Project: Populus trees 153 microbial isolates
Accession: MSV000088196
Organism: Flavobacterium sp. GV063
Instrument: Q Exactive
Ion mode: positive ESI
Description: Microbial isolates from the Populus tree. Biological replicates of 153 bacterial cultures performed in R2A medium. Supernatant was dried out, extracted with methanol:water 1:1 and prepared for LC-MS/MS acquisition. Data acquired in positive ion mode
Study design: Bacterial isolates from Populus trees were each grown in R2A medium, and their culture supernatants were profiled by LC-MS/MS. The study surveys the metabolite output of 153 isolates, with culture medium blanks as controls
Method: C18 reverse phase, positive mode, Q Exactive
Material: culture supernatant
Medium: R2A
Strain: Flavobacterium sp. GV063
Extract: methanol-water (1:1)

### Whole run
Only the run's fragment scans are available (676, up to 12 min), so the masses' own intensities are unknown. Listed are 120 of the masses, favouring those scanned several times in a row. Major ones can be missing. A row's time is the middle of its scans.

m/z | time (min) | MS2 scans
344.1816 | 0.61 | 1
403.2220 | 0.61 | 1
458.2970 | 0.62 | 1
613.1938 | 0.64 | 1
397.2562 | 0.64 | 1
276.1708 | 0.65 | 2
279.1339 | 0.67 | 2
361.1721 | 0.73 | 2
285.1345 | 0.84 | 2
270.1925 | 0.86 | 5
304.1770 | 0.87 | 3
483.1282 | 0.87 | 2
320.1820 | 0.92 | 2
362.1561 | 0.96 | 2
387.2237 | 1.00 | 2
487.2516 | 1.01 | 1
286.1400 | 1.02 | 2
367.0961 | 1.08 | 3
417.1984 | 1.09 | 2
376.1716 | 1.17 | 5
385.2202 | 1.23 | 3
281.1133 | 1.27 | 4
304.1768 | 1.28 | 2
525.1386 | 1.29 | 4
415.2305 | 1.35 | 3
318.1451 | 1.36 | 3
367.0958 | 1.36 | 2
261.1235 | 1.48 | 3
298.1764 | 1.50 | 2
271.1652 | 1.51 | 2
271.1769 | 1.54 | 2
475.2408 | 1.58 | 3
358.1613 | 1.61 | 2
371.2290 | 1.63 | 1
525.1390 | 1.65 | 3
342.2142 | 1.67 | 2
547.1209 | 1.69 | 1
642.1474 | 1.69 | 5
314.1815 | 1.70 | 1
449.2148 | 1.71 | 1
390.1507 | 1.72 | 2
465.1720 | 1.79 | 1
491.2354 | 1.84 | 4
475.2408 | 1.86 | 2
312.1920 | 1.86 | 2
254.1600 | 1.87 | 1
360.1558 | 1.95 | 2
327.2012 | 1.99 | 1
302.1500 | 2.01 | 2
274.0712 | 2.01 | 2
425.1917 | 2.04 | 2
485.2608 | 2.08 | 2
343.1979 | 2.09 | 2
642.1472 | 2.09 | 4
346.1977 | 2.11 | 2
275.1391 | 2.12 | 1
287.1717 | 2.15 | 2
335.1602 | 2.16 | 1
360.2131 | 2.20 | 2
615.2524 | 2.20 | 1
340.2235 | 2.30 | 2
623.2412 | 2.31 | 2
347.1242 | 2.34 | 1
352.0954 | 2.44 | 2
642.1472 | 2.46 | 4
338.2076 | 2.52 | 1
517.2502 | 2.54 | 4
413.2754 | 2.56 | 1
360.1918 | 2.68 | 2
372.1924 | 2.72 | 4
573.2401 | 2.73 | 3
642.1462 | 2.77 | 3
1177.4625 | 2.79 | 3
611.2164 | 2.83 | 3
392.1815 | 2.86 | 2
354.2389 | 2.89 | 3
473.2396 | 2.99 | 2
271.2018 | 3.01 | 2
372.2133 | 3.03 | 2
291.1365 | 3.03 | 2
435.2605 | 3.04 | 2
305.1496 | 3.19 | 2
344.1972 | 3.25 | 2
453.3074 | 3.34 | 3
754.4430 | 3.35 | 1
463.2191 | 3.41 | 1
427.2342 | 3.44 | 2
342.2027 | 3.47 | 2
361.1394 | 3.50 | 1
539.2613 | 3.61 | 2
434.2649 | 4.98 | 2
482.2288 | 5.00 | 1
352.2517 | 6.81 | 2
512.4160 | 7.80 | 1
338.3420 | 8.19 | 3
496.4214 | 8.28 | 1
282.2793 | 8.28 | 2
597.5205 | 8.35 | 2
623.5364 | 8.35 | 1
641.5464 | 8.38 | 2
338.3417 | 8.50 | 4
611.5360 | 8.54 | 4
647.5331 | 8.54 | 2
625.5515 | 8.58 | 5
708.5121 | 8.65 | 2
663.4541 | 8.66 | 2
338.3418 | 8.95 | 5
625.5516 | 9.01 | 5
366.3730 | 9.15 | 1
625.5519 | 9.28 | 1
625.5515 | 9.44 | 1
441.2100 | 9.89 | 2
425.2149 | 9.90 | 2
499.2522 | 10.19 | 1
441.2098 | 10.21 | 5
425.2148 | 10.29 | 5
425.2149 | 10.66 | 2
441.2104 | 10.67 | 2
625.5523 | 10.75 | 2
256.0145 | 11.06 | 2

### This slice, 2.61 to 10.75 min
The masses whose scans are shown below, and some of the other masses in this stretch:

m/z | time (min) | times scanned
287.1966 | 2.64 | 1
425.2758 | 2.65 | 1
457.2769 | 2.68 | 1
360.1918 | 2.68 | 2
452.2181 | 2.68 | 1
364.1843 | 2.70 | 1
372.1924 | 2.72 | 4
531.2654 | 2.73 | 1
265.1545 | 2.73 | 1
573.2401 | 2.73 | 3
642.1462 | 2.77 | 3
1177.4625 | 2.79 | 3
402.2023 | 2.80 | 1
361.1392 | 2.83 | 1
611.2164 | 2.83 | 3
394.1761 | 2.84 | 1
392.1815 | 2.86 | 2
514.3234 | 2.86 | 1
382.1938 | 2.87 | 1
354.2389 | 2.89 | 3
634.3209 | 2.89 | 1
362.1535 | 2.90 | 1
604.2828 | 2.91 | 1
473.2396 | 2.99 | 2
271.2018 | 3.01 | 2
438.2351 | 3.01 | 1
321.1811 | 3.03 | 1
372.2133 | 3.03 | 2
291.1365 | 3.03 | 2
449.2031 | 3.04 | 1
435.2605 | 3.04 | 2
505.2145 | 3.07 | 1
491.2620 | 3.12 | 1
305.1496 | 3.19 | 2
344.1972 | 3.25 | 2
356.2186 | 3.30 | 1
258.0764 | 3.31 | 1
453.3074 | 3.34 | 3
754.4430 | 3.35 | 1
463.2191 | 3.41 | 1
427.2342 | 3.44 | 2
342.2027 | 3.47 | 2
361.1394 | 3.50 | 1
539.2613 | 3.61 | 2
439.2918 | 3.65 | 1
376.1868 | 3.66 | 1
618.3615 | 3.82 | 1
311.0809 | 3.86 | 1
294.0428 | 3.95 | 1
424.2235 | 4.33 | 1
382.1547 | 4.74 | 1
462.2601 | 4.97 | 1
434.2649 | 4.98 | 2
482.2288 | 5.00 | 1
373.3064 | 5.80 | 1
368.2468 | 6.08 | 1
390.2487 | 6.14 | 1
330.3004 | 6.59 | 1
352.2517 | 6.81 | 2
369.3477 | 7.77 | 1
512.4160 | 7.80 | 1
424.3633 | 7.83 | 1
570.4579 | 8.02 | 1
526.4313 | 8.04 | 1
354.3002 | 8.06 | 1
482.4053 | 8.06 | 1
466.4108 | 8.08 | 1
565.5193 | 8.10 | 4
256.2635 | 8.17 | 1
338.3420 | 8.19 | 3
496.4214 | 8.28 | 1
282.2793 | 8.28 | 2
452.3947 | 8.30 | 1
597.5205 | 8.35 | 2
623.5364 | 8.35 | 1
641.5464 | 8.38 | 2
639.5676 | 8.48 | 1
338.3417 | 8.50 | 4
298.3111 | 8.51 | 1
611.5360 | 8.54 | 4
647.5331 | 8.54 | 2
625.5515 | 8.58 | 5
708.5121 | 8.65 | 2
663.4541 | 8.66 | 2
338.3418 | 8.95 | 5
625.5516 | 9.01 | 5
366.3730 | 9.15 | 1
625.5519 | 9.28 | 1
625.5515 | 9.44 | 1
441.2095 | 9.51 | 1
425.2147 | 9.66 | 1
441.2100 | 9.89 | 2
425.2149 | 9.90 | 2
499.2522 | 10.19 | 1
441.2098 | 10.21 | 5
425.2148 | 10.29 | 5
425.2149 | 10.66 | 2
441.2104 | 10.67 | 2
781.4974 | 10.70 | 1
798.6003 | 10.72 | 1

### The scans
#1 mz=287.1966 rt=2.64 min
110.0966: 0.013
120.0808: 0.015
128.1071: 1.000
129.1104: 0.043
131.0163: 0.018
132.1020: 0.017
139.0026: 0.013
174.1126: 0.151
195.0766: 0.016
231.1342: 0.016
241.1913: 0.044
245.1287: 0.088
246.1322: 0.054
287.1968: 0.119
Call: Ion C14H27N2O4+, likely [M+H]+ of C14H26N2O4; structure open. Class: Carboxylic acids and derivatives.
Peak assignments: 128.1071 C7H14NO+; 174.1126 C8H16NO3+; 241.1913 C13H25N2O2+; 287.1968 C14H27N2O4+ (precursor)

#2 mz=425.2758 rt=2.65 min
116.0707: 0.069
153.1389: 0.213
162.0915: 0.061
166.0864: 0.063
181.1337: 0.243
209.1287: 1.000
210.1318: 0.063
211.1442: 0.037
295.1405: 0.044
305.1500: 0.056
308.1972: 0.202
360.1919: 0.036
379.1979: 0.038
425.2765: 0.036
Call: Ion C21H37N4O5+, likely [M+H]+ of C21H36N4O5; structure open.
Peak assignments: 116.0707 C5H10NO2+; 153.1389 C9H17N2+; 162.0915 C10H12NO+; 166.0864 C9H12NO2+; 181.1337 C10H17N2O+; 209.1287 C11H17N2O2+; 295.1405 C13H19N4O4+; 308.1972 C16H26N3O3+; 425.2765 C21H37N4O5+ (precursor)

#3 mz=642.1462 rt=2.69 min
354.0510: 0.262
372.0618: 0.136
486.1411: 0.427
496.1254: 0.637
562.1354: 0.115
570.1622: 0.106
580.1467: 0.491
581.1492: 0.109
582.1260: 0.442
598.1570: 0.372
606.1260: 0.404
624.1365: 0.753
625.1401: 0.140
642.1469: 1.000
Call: C33H18F2N9O4+ fits the precursor's mass; [M+H]+ of C33H17F2N9O4. Structure not assigned.
Peak assignments: 570.1622 C31H18F2N9O+; 598.1570 C32H18F2N9O2+; 624.1365 C33H16F2N9O3+; 642.1469 C33H18F2N9O4+ (precursor)

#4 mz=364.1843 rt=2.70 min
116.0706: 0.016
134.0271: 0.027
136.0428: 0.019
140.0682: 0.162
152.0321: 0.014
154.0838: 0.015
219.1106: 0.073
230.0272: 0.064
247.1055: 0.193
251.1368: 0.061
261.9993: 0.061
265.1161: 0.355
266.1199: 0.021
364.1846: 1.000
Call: Ion C16H27N3NaO5+, likely [M+Na]+ of C16H27N3O5; structure open.
Peak assignments: 116.0706 C5H10NO2+; 140.0682 C5H11NNaO2+; 154.0838 C6H13NNaO2+; 219.1106 C10H16N2NaO2+; 247.1055 C11H16N2NaO3+; 251.1368 C11H20N2NaO3+; 265.1161 C11H18N2NaO4+; 364.1846 C16H27N3NaO5+ (precursor)

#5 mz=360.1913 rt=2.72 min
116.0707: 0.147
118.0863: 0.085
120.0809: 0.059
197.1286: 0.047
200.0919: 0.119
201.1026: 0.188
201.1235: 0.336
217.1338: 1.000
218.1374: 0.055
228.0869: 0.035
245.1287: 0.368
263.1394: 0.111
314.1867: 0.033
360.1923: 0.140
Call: Ion C19H26N3O4+, likely [M+H]+ of C19H25N3O4; structure open.
Ranked candidates for C19H25N3O4 [M+H]+: 0.46 Pro-Phe-Pro, O=C(NC(Cc1ccccc1)C(=O)N1CCCC1C(=O)O)C1CCCN1; 0.19 Phe-Pro-Pro, NC(Cc1ccccc1)C(=O)N1CCCC1C(=O)N1CCCC1C(=O)O; 0.35 none of these
Peak assignments: 116.0707 C5H10NO2+; 118.0863 C5H12NO2+; 120.0809 C8H10N+; 197.1286 C10H17N2O2+; 200.0919 C9H14NO4+; 201.1026 C12H13N2O+; 201.1235 C9H17N2O3+; 217.1338 C13H17N2O+; 245.1287 C14H17N2O2+; 263.1394 C14H19N2O3+; 360.1923 C19H26N3O4+ (precursor)

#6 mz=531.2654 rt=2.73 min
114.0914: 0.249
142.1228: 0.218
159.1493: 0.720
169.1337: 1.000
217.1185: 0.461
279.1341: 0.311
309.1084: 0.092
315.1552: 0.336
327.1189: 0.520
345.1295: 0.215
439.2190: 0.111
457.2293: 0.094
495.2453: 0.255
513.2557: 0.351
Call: Ion C23H39N4O10+, likely [M+H]+ of C23H38N4O10; structure open.
Peak assignments: 114.0914 C6H12NO+; 142.1228 C8H16NO+; 159.1493 C8H19N2O+; 169.1337 C9H17N2O+; 217.1185 C9H17N2O4+; 279.1341 C14H19N2O4+; 309.1084 C14H17N2O6+; 315.1552 C14H23N2O6+; 327.1189 C14H19N2O7+; 345.1295 C14H21N2O8+; 439.2190 C20H31N4O7+; 457.2293 C20H33N4O8+; 495.2453 C23H35N4O8+; 513.2557 C23H37N4O9+

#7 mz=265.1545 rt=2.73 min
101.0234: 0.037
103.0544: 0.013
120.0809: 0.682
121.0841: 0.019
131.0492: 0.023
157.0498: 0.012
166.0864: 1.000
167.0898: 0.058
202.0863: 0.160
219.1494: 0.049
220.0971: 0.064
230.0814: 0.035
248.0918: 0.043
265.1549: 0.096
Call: Ion C14H21N2O3+, likely [M+H]+ of C14H20N2O3; structure open. Class: Carboxylic acids and derivatives.
Ranked candidates for C14H20N2O3 [M+H]+: 0.14 Valylphenylalanine, CC(C)C(N)C(=O)NC(Cc1ccccc1)C(=O)O; 0.04 2-(5-aminopentanoylamino)-3-phenylpropanoic acid, NCCCCC(=O)NC(Cc1ccccc1)C(=O)O; 0.82 none of these
Peak assignments: 120.0809 C8H10N+; 166.0864 C9H12NO2+; 202.0863 C12H12NO2+; 219.1494 C13H19N2O+; 220.0971 C12H14NO3+; 265.1549 C14H21N2O3+ (precursor)

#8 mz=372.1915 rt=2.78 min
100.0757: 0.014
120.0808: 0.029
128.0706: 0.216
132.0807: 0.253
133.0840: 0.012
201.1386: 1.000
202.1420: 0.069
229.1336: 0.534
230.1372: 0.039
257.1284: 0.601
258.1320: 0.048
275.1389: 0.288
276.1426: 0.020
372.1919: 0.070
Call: Ion C20H26N3O4+, likely [M+H]+ of C20H25N3O4; structure open. Class: Carboxylic acids and derivatives.
Peak assignments: 128.0706 C6H10NO2+; 132.0807 C9H10N+; 201.1386 C13H17N2+; 229.1336 C14H17N2O+; 257.1284 C15H17N2O2+; 275.1389 C15H19N2O3+; 372.1919 C20H26N3O4+ (precursor)

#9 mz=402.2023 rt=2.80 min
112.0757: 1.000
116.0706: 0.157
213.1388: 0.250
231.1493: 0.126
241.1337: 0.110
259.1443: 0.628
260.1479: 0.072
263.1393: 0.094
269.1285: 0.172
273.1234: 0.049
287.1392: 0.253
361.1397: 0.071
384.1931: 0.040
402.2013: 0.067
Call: Ion C21H28N3O5+, likely [M+H]+ of C21H27N3O5; structure open.
Peak assignments: 112.0757 C6H10NO+; 116.0706 C5H10NO2+; 213.1388 C14H17N2+; 231.1493 C14H19N2O+; 241.1337 C15H17N2O+; 259.1443 C15H19N2O2+; 263.1393 C14H19N2O3+; 269.1285 C16H17N2O2+; 273.1234 C15H17N2O3+; 287.1392 C16H19N2O3+; 402.2013 C21H28N3O5+ (precursor)

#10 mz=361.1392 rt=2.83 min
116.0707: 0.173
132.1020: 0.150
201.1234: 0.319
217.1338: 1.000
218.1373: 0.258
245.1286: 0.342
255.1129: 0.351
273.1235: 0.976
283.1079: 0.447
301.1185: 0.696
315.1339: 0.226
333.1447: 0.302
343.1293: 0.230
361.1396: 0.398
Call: Ion C18H21N2O6+, likely [M+H]+ of C18H20N2O6; structure open.
Peak assignments: 116.0707 C5H10NO2+; 132.1020 C6H14NO2+; 217.1338 C13H17N2O+; 245.1286 C14H17N2O2+; 255.1129 C15H15N2O2+; 273.1235 C15H17N2O3+; 283.1079 C16H15N2O3+; 301.1185 C16H17N2O4+; 315.1339 C17H19N2O4+; 333.1447 C17H21N2O5+; 343.1293 C18H19N2O5+; 361.1396 C18H21N2O6+ (precursor)

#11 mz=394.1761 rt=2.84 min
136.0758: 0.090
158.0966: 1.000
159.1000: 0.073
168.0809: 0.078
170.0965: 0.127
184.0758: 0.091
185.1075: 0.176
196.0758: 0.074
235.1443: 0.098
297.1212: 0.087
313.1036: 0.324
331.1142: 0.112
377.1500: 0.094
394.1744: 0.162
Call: Ion C22H24N3O4+, likely [M+H]+ of C22H23N3O4; structure open.
Ranked candidates for C22H23N3O4 [M+H]+: 0.16 CC1NC(C(=O)NC(Cc2ccc(O)cc2)C(=O)O)Cc2c1[nH]c1ccccc21 (in silico); 0.84 none of these
Peak assignments: 136.0758 C8H10NO+; 158.0966 C11H12N+; 168.0809 C12H10N+; 170.0965 C12H12N+; 184.0758 C12H10NO+; 185.1075 C12H13N2+; 196.0758 C13H10NO+; 235.1443 C13H19N2O2+; 377.1500 C22H21N2O4+; 394.1744 C22H24N3O4+ (precursor)

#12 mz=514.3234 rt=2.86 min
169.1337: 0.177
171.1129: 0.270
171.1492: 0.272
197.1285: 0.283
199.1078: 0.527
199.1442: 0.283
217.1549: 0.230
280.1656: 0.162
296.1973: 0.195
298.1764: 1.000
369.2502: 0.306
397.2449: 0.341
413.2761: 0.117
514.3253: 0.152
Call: Ion C24H44N5O7+, likely [M+H]+ of C24H43N5O7; structure open. Class: Polypeptides.
Ranked candidates for C24H43N5O7 [M+H]+: 0.11 CC(C)C(NC(=O)C(NC(=O)C(NC(=O)C1CCCN1C(=O)C(N)C(C)O)C(C)C)C(C)C)C(=O)O (in silico); 0.89 none of these
Peak assignments: 169.1337 C9H17N2O+; 171.1129 C8H15N2O2+; 171.1492 C9H19N2O+; 197.1285 C10H17N2O2+; 199.1078 C9H15N2O3+; 199.1442 C10H19N2O2+; 217.1549 C10H21N2O3+; 280.1656 C14H22N3O3+; 296.1973 C15H26N3O3+; 298.1764 C14H24N3O4+; 369.2502 C18H33N4O4+; 397.2449 C19H33N4O5+; 413.2761 C20H37N4O5+; 514.3253 C24H44N5O7+ (precursor)

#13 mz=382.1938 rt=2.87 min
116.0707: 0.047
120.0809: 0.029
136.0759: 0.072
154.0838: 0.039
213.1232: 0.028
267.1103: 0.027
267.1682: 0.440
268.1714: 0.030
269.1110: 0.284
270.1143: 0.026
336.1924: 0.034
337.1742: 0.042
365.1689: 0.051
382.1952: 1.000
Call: Ion C16H29N3NaO6+, likely [M+Na]+ of C16H29N3O6; structure open. Class: Polypeptides.
Peak assignments: 116.0707 C5H10NO2+; 120.0809 C8H10N+; 136.0759 C8H10NO+; 154.0838 C6H13NNaO2+; 213.1232 C10H17N2O3+; 267.1682 C12H24N2NaO3+; 269.1110 C10H18N2NaO5+; 337.1742 C15H26N2NaO5+; 365.1689 C16H26N2NaO6+; 382.1952 C16H29N3NaO6+ (precursor)

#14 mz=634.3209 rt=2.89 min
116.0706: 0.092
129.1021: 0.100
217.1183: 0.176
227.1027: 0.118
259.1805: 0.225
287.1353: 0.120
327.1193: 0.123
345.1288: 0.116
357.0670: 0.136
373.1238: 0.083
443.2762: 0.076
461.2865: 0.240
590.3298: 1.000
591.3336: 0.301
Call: Precursor loses CO2 to 590.3298. Fragments with one fitting formula: 129.1021 C6H13N2O+, 116.0706 C5H10NO2+.

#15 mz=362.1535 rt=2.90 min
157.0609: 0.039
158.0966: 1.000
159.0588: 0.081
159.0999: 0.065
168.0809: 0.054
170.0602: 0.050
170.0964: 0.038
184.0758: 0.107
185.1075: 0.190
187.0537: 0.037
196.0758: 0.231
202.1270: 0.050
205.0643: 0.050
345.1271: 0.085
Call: Ion C18H24N3O3S+, likely [M+H]+ of C18H23N3O3S; structure open. Class: Carboxylic acids and derivatives.
Ranked candidates for C18H23N3O3S [M+H]+: 0.18 CSCCC(NC(=O)C1Cc2c([nH]c3ccccc23)C(C)N1)C(=O)O (in silico); 0.82 none of these
Peak assignments: 158.0966 C11H12N+; 159.0588 C6H11N2OS+; 185.1075 C12H13N2+; 202.1270 C10H20NOS+; 345.1271 C18H21N2O3S+

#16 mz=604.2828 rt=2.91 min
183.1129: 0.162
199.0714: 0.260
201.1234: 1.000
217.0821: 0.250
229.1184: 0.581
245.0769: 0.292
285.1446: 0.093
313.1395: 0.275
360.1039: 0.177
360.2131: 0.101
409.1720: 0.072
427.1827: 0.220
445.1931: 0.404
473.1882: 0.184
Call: Ion C25H42N5O12+, likely [M+H]+ of C25H41N5O12; structure open. Class: Polypeptides.
Peak assignments: 183.1129 C9H15N2O2+; 199.0714 C8H11N2O4+; 201.1234 C9H17N2O3+; 217.0821 C8H13N2O5+; 229.1184 C10H17N2O4+; 245.0769 C9H13N2O6+; 285.1446 C13H21N2O5+; 313.1395 C14H21N2O6+; 360.1039 C13H18N3O9+; 360.2131 C16H30N3O6+; 445.1931 C18H29N4O9+; 473.1882 C19H29N4O10+

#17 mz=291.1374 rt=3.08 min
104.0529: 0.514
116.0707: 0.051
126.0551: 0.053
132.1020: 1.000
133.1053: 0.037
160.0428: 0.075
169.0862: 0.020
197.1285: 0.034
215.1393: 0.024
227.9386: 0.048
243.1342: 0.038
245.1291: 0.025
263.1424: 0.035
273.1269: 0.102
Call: Ion C12H23N2O4S+, likely [M+H]+ of C12H22N2O4S; structure open. Class: Carboxylic acids and derivatives.
Ranked candidates for C12H22N2O4S [M+H]+: 0.18 CSCCC(NC=O)C(=O)NC(CC(C)C)C(=O)O; 0.06 CCC(C)C(NC(=O)C(CCSC)NC=O)C(=O)O (in silico); 0.76 none of these
Peak assignments: 104.0529 C4H10NS+; 116.0707 C5H10NO2+; 126.0551 C6H8NO2+; 132.1020 C6H14NO2+; 160.0428 C6H10NO2S+; 273.1269 C12H21N2O3S+

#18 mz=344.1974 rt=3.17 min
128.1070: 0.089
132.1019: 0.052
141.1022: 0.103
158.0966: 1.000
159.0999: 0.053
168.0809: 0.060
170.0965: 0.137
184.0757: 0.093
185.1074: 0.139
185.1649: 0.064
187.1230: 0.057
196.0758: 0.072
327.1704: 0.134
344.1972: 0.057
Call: Ion C19H26N3O3+, likely [M+H]+ of C19H25N3O3; structure open. Class: Carboxylic acids and derivatives.
Ranked candidates for C19H25N3O3 [M+H]+: 0.11 CCC(C)C(NC(=O)C1Cc2c([nH]c3ccccc23)C(C)N1)C(=O)O (in silico); 0.03 CC(C)CC(NC(=O)C1Cc2c([nH]c3ccccc23)C(C)N1)C(=O)O (in silico); 0.86 none of these
Peak assignments: 128.1070 C7H14NO+; 132.1019 C6H14NO2+; 141.1022 C7H13N2O+; 158.0966 C11H12N+; 168.0809 C12H10N+; 170.0965 C12H12N+; 184.0757 C12H10NO+; 185.1074 C12H13N2+; 185.1649 C10H21N2O+; 187.1230 C12H15N2+; 196.0758 C13H10NO+; 327.1704 C19H23N2O3+; 344.1972 C19H26N3O3+ (precursor)

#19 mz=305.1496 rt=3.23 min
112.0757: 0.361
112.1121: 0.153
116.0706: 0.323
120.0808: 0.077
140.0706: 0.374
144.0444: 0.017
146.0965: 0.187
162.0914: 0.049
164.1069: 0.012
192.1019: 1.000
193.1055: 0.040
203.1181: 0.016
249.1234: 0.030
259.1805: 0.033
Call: Ion C16H21N2O4+, likely [M+H]+ of C16H20N2O4; structure open. Class: Carboxylic acids and derivatives.
Ranked candidates for C16H20N2O4 [M+H]+: 0.28 CC(=O)N1CCCC1C(=O)NC(Cc1ccccc1)C(=O)O; 0.06 CC(=O)NC(Cc1ccccc1)C(=O)N1CCCC1C(=O)O; 0.66 none of these
Peak assignments: 112.0757 C6H10NO+; 112.1121 C7H14N+; 116.0706 C5H10NO2+; 120.0808 C8H10N+; 140.0706 C7H10NO2+; 146.0965 C10H12N+; 162.0914 C10H12NO+; 192.1019 C11H14NO2+

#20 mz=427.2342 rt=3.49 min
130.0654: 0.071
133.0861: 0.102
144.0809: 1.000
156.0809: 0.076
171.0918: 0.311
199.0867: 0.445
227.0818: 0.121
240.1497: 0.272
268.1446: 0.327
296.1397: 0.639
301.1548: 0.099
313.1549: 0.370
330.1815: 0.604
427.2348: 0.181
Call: Ion C23H31N4O4+, likely [M+H]+ of C23H30N4O4; structure open. Class: Carboxylic acids and derivatives.
Peak assignments: 130.0654 C9H8N+; 144.0809 C10H10N+; 156.0809 C11H10N+; 171.0918 C11H11N2+; 199.0867 C12H11N2O+; 227.0818 C13H11N2O2+; 240.1497 C15H18N3+; 268.1446 C16H18N3O+; 296.1397 C17H18N3O2+; 301.1548 C17H21N2O3+; 313.1549 C18H21N2O3+; 330.1815 C18H24N3O3+; 427.2348 C23H31N4O4+ (precursor)

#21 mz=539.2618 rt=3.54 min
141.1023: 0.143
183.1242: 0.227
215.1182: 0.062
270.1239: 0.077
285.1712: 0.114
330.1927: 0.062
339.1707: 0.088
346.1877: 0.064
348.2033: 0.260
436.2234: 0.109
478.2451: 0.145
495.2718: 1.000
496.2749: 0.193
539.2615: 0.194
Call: Ion C27H35N6O6+, likely [M+H]+ of C27H34N6O6; structure open. Class: Carboxylic acids and derivatives.
Peak assignments: 141.1023 C7H13N2O+; 183.1242 C8H15N4O+; 215.1182 C13H15N2O+; 270.1239 C15H16N3O2+; 285.1712 C16H21N4O+; 339.1707 C20H23N2O3+; 346.1877 C17H24N5O3+; 348.2033 C17H26N5O3+; 436.2234 C25H30N3O4+; 478.2451 C26H32N5O4+; 495.2718 C26H35N6O4+; 539.2615 C27H35N6O6+ (precursor)

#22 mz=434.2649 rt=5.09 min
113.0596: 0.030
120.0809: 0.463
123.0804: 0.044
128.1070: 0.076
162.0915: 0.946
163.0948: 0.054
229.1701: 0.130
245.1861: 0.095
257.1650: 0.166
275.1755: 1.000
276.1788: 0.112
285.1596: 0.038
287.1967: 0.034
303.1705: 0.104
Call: Ion C23H36N3O5+, likely [M+H]+ of C23H35N3O5; structure open.
Peak assignments: 120.0809 C8H10N+; 123.0804 C8H11O+; 128.1070 C7H14NO+; 162.0915 C10H12NO+; 229.1701 C15H21N2+; 245.1861 C12H25N2O3+; 257.1650 C16H21N2O+; 275.1755 C16H23N2O2+; 303.1705 C17H23N2O3+

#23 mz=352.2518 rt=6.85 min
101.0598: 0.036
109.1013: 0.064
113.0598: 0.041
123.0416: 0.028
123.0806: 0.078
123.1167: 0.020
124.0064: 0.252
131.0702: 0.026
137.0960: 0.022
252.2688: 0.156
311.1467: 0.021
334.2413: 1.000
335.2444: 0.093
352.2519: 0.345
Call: Ion C17H38NO4S+, likely [M+H]+ of C17H37NO4S; structure open. Class: Organic sulfonic acids and derivatives.
Ranked candidates for C17H37NO4S [M+H]+: 0.10 Capnine, CC(C)CCCCCCCCCCCC(O)C(N)CS(=O)(=O)O; 0.03 CCCCCCCCCCCCCCC(O)C(N)CS(=O)(=O)O (in silico); 0.87 none of these
Peak assignments: 109.1013 C8H13+; 113.0598 C6H9O2+; 123.0806 C8H11O+; 124.0064 C2H6NO3S+; 252.2688 C17H34N+; 334.2413 C17H36NO3S+; 352.2519 C17H38NO4S+ (precursor)

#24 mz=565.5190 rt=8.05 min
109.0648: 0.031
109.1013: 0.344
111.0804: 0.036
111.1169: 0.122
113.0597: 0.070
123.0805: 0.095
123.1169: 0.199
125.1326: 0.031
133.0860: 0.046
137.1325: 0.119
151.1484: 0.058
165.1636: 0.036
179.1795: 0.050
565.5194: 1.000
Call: Level 4: C36H69O4+.
Peak assignments: 109.0648 C7H9O+; 109.1013 C8H13+; 111.0804 C7H11O+; 111.1169 C8H15+; 113.0597 C6H9O2+; 123.0805 C8H11O+; 123.1169 C9H15+; 125.1326 C9H17+; 137.1325 C10H17+; 151.1484 C11H19+; 165.1636 C12H21+; 179.1795 C13H23+; 565.5194 C36H69O4+ (precursor)

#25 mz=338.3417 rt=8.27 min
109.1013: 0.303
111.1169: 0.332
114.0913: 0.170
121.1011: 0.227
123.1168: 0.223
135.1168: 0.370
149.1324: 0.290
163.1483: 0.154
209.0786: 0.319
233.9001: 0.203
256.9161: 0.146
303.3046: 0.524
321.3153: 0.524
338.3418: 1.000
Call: [M+H]+ of C22H43NO. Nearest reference: FA 22:1 amide; the fit is partial. The chain is known only by its carbons and double bonds. (fatty acid amide).
Peak assignments: 109.1013 C8H13+; 111.1169 C8H15+; 114.0913 C6H12NO+; 121.1011 C9H13+; 123.1168 C9H15+; 135.1168 C10H15+; 149.1324 C11H17+; 163.1483 C12H19+; 303.3046 C22H39+; 321.3153 C22H41O+; 338.3418 C22H44NO+ (precursor)

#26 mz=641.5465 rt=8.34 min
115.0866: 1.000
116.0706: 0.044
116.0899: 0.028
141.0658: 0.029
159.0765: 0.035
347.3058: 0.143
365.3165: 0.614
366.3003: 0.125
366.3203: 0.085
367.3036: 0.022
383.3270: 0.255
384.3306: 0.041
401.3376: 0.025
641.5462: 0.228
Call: Ion C37H73N2O6+, likely [M+H]+ of C37H72N2O6; structure open. Class: Carboxylic acids and derivatives.
Ranked candidates for C37H72N2O6 [M+H]+: 0.12 CC(C)CCCCCCCCCCCC(CC(=O)NC(CCCN)C(=O)O)OC(=O)CC(O)CCCCCCCCCC(C)C (in silico); 0.04 CC(C)CCCCCCCCCCCC(O)CC(=O)NC(CCCN)C(=O)OC(CCCCCCCCCC(C)C)CC(=O)O (in silico); 0.84 none of these
Peak assignments: 115.0866 C5H11N2O+; 116.0706 C5H10NO2+; 347.3058 C22H39N2O+; 365.3165 C22H41N2O2+; 366.3003 C22H40NO3+; 383.3270 C22H43N2O3+; 641.5462 C37H73N2O6+ (precursor)

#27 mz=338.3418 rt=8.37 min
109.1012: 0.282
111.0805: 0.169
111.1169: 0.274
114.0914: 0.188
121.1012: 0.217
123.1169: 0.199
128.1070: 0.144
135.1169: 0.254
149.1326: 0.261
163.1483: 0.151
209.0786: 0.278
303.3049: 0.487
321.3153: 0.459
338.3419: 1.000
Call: Tentative: FA 22:1 amide (C22H43NO, [M+H]+). (fatty acid amide).
Peak assignments: 109.1012 C8H13+; 111.1169 C8H15+; 114.0914 C6H12NO+; 121.1012 C9H13+; 123.1169 C9H15+; 128.1070 C7H14NO+; 135.1169 C10H15+; 149.1326 C11H17+; 163.1483 C12H19+; 303.3049 C22H39+; 321.3153 C22H41O+; 338.3419 C22H44NO+ (precursor)

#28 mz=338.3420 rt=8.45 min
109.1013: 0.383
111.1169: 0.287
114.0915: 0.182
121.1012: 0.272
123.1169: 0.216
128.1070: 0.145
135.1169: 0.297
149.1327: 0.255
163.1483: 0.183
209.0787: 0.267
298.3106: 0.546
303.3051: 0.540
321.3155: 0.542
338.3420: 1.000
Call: Ion formula C22H44NO+; adduct and structure open.
Peak assignments: 109.1013 C8H13+; 111.1169 C8H15+; 114.0915 C6H12NO+; 121.1012 C9H13+; 123.1169 C9H15+; 128.1070 C7H14NO+; 135.1169 C10H15+; 149.1327 C11H17+; 163.1483 C12H19+; 298.3106 C19H40NO+; 303.3051 C22H39+; 321.3155 C22H41O+; 338.3420 C22H44NO+ (precursor)

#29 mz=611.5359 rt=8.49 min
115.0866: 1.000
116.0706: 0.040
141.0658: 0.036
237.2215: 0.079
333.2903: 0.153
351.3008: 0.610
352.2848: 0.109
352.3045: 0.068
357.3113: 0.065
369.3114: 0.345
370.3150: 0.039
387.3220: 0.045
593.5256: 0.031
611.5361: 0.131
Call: Ion C36H71N2O5+, likely [M+H]+ of C36H70N2O5; structure open. Class: Carboxylic acids and derivatives.
Ranked candidates for C36H70N2O5 [M+H]+: 0.08 CCCCCCCCCCCCCC(CC(=O)NC(CCCN)C(=O)O)OC(=O)CCCCCCCCCCCC(C)C (in silico); 0.03 CCCCCCCCCCCCCCC(=O)OC(CCCCCCCCCCCCC)CC(=O)NC(CCCN)C(=O)O (in silico); 0.03 CC(C)CCCCCCCCCCCC(=O)OC(CCCCCCCCCCC(C)C)CC(=O)NC(CCCN)C(=O)O (in silico); 0.86 none of these
Peak assignments: 115.0866 C5H11N2O+; 116.0706 C5H10NO2+; 237.2215 C16H29O+; 333.2903 C21H37N2O+; 351.3008 C21H39N2O2+; 352.2848 C21H38NO3+; 357.3113 C20H41N2O3+; 369.3114 C21H41N2O3+; 387.3220 C21H43N2O4+; 611.5361 C36H71N2O5+ (precursor)

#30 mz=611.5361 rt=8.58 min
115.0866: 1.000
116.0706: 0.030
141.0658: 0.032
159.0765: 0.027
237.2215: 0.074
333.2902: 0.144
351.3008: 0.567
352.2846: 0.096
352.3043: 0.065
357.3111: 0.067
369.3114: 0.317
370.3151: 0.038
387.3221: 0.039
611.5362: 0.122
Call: Ion C36H71N2O5+, likely [M+H]+ of C36H70N2O5; structure open.
Ranked candidates for C36H70N2O5 [M+H]+: 0.08 CCCCCCCCCCCCCC(CC(=O)NC(CCCN)C(=O)O)OC(=O)CCCCCCCCCCCC(C)C (in silico); 0.03 CCCCCCCCCCCCCCC(=O)OC(CCCCCCCCCCCCC)CC(=O)NC(CCCN)C(=O)O (in silico); 0.03 CC(C)CCCCCCCCCCCC(=O)OC(CCCCCCCCCCC(C)C)CC(=O)NC(CCCN)C(=O)O (in silico); 0.86 none of these
Peak assignments: 115.0866 C5H11N2O+; 237.2215 C16H29O+; 333.2902 C21H37N2O+; 351.3008 C21H39N2O2+; 352.2846 C21H38NO3+; 357.3111 C20H41N2O3+; 369.3114 C21H41N2O3+; 611.5362 C36H71N2O5+ (precursor)

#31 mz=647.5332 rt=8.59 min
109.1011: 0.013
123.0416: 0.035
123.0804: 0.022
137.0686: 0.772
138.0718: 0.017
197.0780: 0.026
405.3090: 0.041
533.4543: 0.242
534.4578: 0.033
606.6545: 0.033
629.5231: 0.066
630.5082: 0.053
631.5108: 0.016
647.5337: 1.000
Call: Ion C37H72N2NaO5+, likely [M+Na]+ of C37H72N2O5; structure open. Class: Carboxylic acids and derivatives.
Peak assignments: 123.0416 C5H8NaO2+; 137.0686 C5H10N2NaO+; 405.3090 C22H42N2NaO3+; 533.4543 C32H62NaO4+; 629.5231 C37H70N2NaO4+; 630.5082 C37H69NNaO5+; 647.5337 C37H72N2NaO5+ (precursor)

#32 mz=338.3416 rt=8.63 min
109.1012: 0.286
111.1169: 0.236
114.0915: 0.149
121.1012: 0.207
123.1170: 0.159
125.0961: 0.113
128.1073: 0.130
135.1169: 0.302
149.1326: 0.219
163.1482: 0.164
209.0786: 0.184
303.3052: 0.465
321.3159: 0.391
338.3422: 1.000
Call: [M+H]+ of C22H43NO. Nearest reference: FA 22:1 amide; the fit is partial. Belongs to fatty acid amide.
Peak assignments: 109.1012 C8H13+; 111.1169 C8H15+; 114.0915 C6H12NO+; 121.1012 C9H13+; 123.1170 C9H15+; 125.0961 C8H13O+; 128.1073 C7H14NO+; 135.1169 C10H15+; 149.1326 C11H17+; 163.1482 C12H19+; 303.3052 C22H39+; 321.3159 C22H41O+; 338.3422 C22H44NO+ (precursor)

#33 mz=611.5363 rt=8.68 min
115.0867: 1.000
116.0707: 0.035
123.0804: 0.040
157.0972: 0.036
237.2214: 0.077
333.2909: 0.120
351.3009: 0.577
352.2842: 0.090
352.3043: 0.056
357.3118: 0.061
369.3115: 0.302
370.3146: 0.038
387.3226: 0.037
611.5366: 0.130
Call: Ion C36H71N2O5+, likely [M+H]+ of C36H70N2O5; structure open. Class: Carboxylic acids and derivatives.
Ranked candidates for C36H70N2O5 [M+H]+: 0.08 CCCCCCCCCCCCCC(CC(=O)NC(CCCN)C(=O)O)OC(=O)CCCCCCCCCCCC(C)C (in silico); 0.03 CCCCCCCCCCCCCCC(=O)OC(CCCCCCCCCCCCC)CC(=O)NC(CCCN)C(=O)O (in silico); 0.03 CC(C)CCCCCCCCCCCC(=O)OC(CCCCCCCCCCC(C)C)CC(=O)NC(CCCN)C(=O)O (in silico); 0.86 none of these
Peak assignments: 115.0867 C5H11N2O+; 123.0804 C8H11O+; 237.2214 C16H29O+; 333.2909 C21H37N2O+; 351.3009 C21H39N2O2+; 352.2842 C21H38NO3+; 357.3118 C20H41N2O3+; 369.3115 C21H41N2O3+; 611.5366 C36H71N2O5+ (precursor)

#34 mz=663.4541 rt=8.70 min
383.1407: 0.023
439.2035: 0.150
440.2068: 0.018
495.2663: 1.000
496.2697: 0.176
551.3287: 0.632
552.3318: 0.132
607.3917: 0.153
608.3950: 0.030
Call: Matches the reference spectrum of Tris(2,4-di-tert-butylphenyl)phosphate. Formula C42H63O4P, ion [M+H]+, structure c1cc(C(C)(C)C)cc(C(C)(C)C)c1OP(=O)(Oc1ccc(C(C)(C)C)cc1C(C)(C)C)Oc1ccc(C(C)(C)C)cc1C(C)(C)C. Class: Organic acids and derivatives > Organic phosphoric acids and derivatives.
Peak assignments: 383.1407 C22H24O4P+; 439.2035 C26H32O4P+; 495.2663 C30H40O4P+; 551.3287 C34H48O4P+; 607.3917 C38H56O4P+

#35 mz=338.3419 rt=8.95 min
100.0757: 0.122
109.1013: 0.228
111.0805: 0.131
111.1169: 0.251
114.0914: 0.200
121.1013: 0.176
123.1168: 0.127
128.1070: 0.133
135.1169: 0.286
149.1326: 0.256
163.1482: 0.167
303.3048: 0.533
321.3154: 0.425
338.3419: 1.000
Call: [M+H]+ of FA 22:1 amide, C22H43NO; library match, given at the level the spectrum supports. Double-bond position and branching are not determined.
Peak assignments: 109.1013 C8H13+; 111.1169 C8H15+; 114.0914 C6H12NO+; 121.1013 C9H13+; 123.1168 C9H15+; 128.1070 C7H14NO+; 135.1169 C10H15+; 149.1326 C11H17+; 163.1482 C12H19+; 303.3048 C22H39+; 321.3154 C22H41O+; 338.3419 C22H44NO+ (precursor)

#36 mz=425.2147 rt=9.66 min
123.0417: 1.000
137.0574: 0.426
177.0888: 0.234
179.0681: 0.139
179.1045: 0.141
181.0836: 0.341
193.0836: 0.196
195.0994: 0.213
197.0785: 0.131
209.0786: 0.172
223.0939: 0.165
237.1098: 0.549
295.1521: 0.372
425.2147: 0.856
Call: Ion C20H34NaO8+, likely [M+Na]+ of C20H34O8; structure open.
Peak assignments: 123.0417 C5H8NaO2+; 137.0574 C6H10NaO2+; 177.0888 C9H14NaO2+; 179.0681 C8H12NaO3+; 179.1045 C9H16NaO2+; 181.0836 C8H14NaO3+; 193.0836 C9H14NaO3+; 195.0994 C9H16NaO3+; 197.0785 C8H14NaO4+; 209.0786 C9H14NaO4+; 223.0939 C10H16NaO4+; 237.1098 C11H18NaO4+; 295.1521 C14H24NaO5+; 425.2147 C20H34NaO8+ (precursor)

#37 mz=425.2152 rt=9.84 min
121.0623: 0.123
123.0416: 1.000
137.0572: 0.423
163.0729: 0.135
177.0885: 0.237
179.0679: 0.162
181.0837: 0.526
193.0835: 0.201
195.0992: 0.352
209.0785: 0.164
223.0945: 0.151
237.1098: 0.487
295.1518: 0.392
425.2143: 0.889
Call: Ion C20H34NaO8+, likely [M+Na]+ of C20H34O8; structure open.
Peak assignments: 121.0623 C6H10NaO+; 123.0416 C5H8NaO2+; 137.0572 C6H10NaO2+; 163.0729 C8H12NaO2+; 177.0885 C9H14NaO2+; 179.0679 C8H12NaO3+; 181.0837 C8H14NaO3+; 193.0835 C9H14NaO3+; 195.0992 C9H16NaO3+; 209.0785 C9H14NaO4+; 223.0945 C10H16NaO4+; 237.1098 C11H18NaO4+; 295.1518 C14H24NaO5+; 425.2143 C20H34NaO8+ (precursor)

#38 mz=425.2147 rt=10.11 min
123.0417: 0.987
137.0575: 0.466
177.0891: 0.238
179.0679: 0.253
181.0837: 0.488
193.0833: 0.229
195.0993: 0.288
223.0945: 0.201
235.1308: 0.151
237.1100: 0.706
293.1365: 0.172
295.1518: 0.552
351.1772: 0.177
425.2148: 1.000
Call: Ion C20H34NaO8+, likely [M+Na]+ of C20H34O8; structure open.
Peak assignments: 123.0417 C5H8NaO2+; 137.0575 C6H10NaO2+; 177.0891 C9H14NaO2+; 179.0679 C8H12NaO3+; 181.0837 C8H14NaO3+; 193.0833 C9H14NaO3+; 195.0993 C9H16NaO3+; 223.0945 C10H16NaO4+; 235.1308 C12H20NaO3+; 237.1100 C11H18NaO4+; 293.1365 C14H22NaO5+; 295.1518 C14H24NaO5+; 351.1772 C17H28NaO6+; 425.2148 C20H34NaO8+ (precursor)

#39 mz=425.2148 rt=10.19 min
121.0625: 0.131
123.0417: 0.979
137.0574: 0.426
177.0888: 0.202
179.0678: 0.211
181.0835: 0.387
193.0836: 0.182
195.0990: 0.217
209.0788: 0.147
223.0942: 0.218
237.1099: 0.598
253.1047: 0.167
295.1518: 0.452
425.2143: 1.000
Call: Ion C20H34NaO8+, likely [M+Na]+ of C20H34O8; structure open.
Peak assignments: 121.0625 C6H10NaO+; 123.0417 C5H8NaO2+; 137.0574 C6H10NaO2+; 177.0888 C9H14NaO2+; 179.0678 C8H12NaO3+; 181.0835 C8H14NaO3+; 193.0836 C9H14NaO3+; 195.0990 C9H16NaO3+; 209.0788 C9H14NaO4+; 223.0942 C10H16NaO4+; 237.1099 C11H18NaO4+; 253.1047 C11H18NaO5+; 295.1518 C14H24NaO5+; 425.2143 C20H34NaO8+ (precursor)

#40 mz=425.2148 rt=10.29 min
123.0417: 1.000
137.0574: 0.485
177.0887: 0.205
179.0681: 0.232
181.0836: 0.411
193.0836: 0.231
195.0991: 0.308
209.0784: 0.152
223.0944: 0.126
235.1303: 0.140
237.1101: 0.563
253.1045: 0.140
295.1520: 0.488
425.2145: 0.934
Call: Ion C20H34NaO8+, likely [M+Na]+ of C20H34O8; structure open.
Peak assignments: 123.0417 C5H8NaO2+; 137.0574 C6H10NaO2+; 177.0887 C9H14NaO2+; 179.0681 C8H12NaO3+; 181.0836 C8H14NaO3+; 193.0836 C9H14NaO3+; 195.0991 C9H16NaO3+; 209.0784 C9H14NaO4+; 223.0944 C10H16NaO4+; 235.1303 C12H20NaO3+; 237.1101 C11H18NaO4+; 253.1045 C11H18NaO5+; 295.1520 C14H24NaO5+; 425.2145 C20H34NaO8+ (precursor)

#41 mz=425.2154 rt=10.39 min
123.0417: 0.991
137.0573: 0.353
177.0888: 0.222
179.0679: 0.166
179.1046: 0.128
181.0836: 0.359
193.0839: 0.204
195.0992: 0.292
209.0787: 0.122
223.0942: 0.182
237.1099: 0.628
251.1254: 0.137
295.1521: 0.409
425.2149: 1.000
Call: Ion C20H34NaO8+, likely [M+Na]+ of C20H34O8; structure open.
Peak assignments: 123.0417 C5H8NaO2+; 137.0573 C6H10NaO2+; 177.0888 C9H14NaO2+; 179.0679 C8H12NaO3+; 179.1046 C9H16NaO2+; 181.0836 C8H14NaO3+; 193.0839 C9H14NaO3+; 195.0992 C9H16NaO3+; 209.0787 C9H14NaO4+; 223.0942 C10H16NaO4+; 237.1099 C11H18NaO4+; 251.1254 C12H20NaO4+; 295.1521 C14H24NaO5+; 425.2149 C20H34NaO8+ (precursor)

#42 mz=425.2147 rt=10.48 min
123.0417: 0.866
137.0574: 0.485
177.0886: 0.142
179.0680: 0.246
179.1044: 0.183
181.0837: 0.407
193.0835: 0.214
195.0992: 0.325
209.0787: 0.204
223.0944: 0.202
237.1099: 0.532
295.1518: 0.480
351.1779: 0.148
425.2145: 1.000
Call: Ion C20H34NaO8+, likely [M+Na]+ of C20H34O8; structure open.
Peak assignments: 123.0417 C5H8NaO2+; 137.0574 C6H10NaO2+; 177.0886 C9H14NaO2+; 179.0680 C8H12NaO3+; 179.1044 C9H16NaO2+; 181.0837 C8H14NaO3+; 193.0835 C9H14NaO3+; 195.0992 C9H16NaO3+; 209.0787 C9H14NaO4+; 223.0944 C10H16NaO4+; 237.1099 C11H18NaO4+; 295.1518 C14H24NaO5+; 351.1779 C17H28NaO6+; 425.2145 C20H34NaO8+ (precursor)

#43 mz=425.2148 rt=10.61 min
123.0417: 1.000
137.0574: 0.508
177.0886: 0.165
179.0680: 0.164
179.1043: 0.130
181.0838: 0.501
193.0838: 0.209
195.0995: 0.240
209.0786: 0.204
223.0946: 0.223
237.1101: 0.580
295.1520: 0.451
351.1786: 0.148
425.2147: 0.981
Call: Ion C20H34NaO8+, likely [M+Na]+ of C20H34O8; structure open.
Peak assignments: 123.0417 C5H8NaO2+; 137.0574 C6H10NaO2+; 177.0886 C9H14NaO2+; 179.0680 C8H12NaO3+; 179.1043 C9H16NaO2+; 181.0838 C8H14NaO3+; 193.0838 C9H14NaO3+; 195.0995 C9H16NaO3+; 209.0786 C9H14NaO4+; 223.0946 C10H16NaO4+; 237.1101 C11H18NaO4+; 295.1520 C14H24NaO5+; 351.1786 C17H28NaO6+; 425.2147 C20H34NaO8+ (precursor)

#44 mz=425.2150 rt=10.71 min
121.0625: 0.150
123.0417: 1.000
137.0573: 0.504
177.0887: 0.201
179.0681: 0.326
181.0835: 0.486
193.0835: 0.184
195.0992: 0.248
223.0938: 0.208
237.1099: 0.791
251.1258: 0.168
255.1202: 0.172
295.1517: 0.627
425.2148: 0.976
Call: Ion C20H34NaO8+, likely [M+Na]+ of C20H34O8; structure open.
Peak assignments: 121.0625 C6H10NaO+; 123.0417 C5H8NaO2+; 137.0573 C6H10NaO2+; 177.0887 C9H14NaO2+; 179.0681 C8H12NaO3+; 181.0835 C8H14NaO3+; 193.0835 C9H14NaO3+; 195.0992 C9H16NaO3+; 223.0938 C10H16NaO4+; 237.1099 C11H18NaO4+; 251.1258 C12H20NaO4+; 255.1202 C11H20NaO5+; 295.1517 C14H24NaO5+; 425.2148 C20H34NaO8+ (precursor)

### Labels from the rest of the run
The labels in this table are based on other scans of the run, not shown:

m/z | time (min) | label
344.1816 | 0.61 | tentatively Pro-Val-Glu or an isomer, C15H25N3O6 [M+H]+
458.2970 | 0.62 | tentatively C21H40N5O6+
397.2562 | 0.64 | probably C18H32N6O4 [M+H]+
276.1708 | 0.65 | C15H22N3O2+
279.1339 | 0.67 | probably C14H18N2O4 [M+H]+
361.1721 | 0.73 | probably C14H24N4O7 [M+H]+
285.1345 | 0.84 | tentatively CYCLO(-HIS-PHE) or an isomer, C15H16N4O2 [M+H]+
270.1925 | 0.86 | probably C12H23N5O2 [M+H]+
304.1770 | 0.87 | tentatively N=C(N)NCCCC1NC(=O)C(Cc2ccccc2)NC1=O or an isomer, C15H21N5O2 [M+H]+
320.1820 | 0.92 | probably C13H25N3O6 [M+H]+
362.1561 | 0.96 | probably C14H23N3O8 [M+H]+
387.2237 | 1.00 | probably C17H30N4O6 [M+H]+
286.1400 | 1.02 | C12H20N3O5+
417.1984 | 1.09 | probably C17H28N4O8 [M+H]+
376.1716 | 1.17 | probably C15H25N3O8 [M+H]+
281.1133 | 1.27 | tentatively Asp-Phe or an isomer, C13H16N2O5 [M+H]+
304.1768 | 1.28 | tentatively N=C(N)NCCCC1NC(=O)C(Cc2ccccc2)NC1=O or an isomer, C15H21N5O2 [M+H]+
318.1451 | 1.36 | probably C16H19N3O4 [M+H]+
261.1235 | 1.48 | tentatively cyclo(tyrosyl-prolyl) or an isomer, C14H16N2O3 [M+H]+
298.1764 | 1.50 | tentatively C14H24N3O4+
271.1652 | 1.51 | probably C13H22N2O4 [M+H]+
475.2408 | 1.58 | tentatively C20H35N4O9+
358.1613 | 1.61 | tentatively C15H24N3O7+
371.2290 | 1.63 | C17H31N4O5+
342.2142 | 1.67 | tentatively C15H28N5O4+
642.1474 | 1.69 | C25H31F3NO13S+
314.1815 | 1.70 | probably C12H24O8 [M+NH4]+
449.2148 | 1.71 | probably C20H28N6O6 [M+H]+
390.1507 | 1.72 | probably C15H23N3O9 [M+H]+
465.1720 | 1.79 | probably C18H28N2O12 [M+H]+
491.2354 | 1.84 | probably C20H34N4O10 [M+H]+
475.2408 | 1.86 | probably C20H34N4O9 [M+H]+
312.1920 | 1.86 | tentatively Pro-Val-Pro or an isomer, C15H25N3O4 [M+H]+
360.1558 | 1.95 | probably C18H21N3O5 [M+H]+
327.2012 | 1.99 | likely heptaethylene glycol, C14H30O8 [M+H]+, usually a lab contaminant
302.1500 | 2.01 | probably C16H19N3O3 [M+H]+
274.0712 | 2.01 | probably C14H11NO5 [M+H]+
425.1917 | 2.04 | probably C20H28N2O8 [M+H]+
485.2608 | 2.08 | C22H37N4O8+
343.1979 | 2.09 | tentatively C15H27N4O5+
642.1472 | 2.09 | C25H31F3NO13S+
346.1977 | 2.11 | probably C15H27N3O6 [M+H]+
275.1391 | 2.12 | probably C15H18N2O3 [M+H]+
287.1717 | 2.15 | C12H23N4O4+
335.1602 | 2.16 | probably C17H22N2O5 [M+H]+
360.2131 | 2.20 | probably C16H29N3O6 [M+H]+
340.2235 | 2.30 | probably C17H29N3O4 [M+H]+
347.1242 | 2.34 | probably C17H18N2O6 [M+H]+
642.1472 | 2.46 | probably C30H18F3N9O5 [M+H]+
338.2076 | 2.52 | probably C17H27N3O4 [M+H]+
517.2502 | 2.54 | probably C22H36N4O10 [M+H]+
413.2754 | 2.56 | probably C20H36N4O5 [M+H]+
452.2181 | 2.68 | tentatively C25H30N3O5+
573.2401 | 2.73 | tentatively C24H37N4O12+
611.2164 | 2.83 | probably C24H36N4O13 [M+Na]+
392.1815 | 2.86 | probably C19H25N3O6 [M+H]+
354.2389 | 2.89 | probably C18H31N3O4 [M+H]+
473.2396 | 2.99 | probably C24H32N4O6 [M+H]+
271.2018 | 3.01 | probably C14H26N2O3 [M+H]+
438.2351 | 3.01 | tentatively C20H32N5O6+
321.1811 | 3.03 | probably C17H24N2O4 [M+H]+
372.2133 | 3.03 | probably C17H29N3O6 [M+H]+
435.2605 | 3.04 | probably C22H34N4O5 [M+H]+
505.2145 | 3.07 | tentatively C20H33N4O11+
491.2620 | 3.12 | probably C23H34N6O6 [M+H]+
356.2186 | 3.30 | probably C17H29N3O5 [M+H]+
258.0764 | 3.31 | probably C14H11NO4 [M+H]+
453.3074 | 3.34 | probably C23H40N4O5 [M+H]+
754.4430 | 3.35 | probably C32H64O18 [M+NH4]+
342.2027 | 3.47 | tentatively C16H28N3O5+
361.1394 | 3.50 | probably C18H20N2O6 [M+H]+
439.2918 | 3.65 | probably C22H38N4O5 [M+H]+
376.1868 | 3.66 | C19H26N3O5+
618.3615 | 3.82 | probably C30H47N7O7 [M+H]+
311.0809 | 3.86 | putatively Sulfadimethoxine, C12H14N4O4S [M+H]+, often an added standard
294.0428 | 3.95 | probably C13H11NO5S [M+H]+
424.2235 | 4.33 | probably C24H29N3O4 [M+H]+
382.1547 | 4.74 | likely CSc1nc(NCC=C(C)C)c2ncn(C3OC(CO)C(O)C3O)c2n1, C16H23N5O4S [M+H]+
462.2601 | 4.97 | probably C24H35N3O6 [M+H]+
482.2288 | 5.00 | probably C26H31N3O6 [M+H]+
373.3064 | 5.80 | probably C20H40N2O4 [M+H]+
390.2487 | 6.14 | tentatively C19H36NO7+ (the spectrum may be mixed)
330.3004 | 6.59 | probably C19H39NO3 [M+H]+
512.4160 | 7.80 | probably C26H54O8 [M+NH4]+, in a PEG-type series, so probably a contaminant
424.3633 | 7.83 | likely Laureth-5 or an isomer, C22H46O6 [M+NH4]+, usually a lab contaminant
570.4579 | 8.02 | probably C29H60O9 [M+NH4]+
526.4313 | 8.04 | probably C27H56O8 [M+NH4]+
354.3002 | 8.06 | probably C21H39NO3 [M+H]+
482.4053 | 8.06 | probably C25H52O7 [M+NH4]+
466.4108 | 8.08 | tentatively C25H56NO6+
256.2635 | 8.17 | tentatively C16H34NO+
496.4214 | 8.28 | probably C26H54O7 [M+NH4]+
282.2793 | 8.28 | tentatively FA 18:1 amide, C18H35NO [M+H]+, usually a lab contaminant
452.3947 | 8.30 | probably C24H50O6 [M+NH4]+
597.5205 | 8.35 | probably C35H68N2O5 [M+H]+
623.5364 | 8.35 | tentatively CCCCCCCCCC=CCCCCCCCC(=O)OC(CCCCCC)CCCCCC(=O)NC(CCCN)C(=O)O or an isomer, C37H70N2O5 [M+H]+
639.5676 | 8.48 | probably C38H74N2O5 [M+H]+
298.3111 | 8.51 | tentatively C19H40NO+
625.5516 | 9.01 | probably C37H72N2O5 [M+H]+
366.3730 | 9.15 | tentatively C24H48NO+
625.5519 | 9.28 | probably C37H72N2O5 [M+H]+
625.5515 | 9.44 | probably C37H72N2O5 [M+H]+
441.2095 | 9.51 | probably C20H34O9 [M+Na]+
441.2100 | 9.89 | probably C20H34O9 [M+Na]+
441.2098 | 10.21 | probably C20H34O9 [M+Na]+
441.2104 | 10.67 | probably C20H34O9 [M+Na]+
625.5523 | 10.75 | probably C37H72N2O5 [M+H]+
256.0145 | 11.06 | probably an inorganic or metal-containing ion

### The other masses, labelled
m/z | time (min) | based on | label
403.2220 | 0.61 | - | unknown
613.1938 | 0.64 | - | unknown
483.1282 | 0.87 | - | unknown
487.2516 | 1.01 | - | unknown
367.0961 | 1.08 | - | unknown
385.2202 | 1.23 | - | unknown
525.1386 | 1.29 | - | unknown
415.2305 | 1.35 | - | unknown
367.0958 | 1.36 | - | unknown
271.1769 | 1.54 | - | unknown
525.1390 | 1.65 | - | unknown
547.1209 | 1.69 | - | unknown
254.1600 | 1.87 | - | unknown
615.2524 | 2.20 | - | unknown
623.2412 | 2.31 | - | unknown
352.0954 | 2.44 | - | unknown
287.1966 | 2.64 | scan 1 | probably C14H26N2O4 [M+H]+
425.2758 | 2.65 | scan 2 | probably C21H36N4O5 [M+H]+
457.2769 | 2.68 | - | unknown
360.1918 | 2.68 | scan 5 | probably C19H25N3O4 [M+H]+
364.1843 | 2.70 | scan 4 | probably C16H27N3O5 [M+Na]+
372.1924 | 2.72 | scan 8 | probably C20H25N3O4 [M+H]+
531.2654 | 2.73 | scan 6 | probably C23H38N4O10 [M+H]+
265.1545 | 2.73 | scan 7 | probably C14H20N2O3 [M+H]+
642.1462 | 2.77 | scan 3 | probably C33H17F2N9O4 [M+H]+
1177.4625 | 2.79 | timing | probably [2M+H]+ of the molecule that gives 611.2164 (C24H36N4O13)
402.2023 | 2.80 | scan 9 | probably C21H27N3O5 [M+H]+
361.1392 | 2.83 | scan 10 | probably C18H20N2O6 [M+H]+
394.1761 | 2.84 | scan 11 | probably C22H23N3O4 [M+H]+
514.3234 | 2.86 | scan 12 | probably C24H43N5O7 [M+H]+
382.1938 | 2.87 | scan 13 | probably C16H29N3O6 [M+Na]+
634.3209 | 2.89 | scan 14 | unknown
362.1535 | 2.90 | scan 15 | probably C18H23N3O3S [M+H]+
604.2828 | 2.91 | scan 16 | probably C25H41N5O12 [M+H]+
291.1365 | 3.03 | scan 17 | probably C12H22N2O4S [M+H]+
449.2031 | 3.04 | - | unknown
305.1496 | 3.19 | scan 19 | probably C16H20N2O4 [M+H]+
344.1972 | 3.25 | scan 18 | probably C19H25N3O3 [M+H]+
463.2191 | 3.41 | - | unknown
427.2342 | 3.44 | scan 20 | probably C23H30N4O4 [M+H]+
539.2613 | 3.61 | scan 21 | probably C27H34N6O6 [M+H]+
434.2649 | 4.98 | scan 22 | probably C23H35N3O5 [M+H]+
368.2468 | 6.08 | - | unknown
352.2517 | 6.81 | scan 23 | probably C17H37NO4S [M+H]+
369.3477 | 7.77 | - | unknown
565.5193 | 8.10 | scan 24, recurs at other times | C36H69O4+ (perhaps background, or a peak's tail)
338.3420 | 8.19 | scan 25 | tentatively FA 22:1 amide or an isomer, C22H43NO [M+H]+, usually a lab contaminant
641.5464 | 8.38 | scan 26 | probably C37H72N2O6 [M+H]+
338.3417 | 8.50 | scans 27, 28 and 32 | tentatively FA 22:1 amide or an isomer, C22H43NO [M+H]+, usually a lab contaminant
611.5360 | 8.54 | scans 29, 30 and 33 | probably C36H70N2O5 [M+H]+
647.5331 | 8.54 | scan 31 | probably C37H72N2O5 [M+Na]+
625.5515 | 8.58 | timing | probably [M+H]+ of the molecule that gives 647.5331 (C37H72N2O5)
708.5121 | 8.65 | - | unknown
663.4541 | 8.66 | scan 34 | putatively Tris(2,4-di-tert-butylphenyl)phosphate, C42H63O4P [M+H]+, usually a lab contaminant
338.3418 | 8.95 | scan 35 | putatively FA 22:1 amide, C22H43NO [M+H]+, usually a lab contaminant
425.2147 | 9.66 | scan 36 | probably C20H34O8 [M+Na]+
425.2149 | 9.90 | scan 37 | probably C20H34O8 [M+Na]+
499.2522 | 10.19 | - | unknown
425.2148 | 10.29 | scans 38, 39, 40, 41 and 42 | probably C20H34O8 [M+Na]+
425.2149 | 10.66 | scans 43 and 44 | probably C20H34O8 [M+Na]+
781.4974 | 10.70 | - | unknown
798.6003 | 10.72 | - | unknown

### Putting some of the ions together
- At 2.83 min, 2 masses probably come from one molecule, C24H36N4O13: 611.2164 [M+Na]+ and 1177.4625 [2M+H]+.
- At 8.54 min, 2 masses probably come from one molecule, C37H72N2O5: 647.5331 [M+Na]+ and 625.5515 [M+H]+.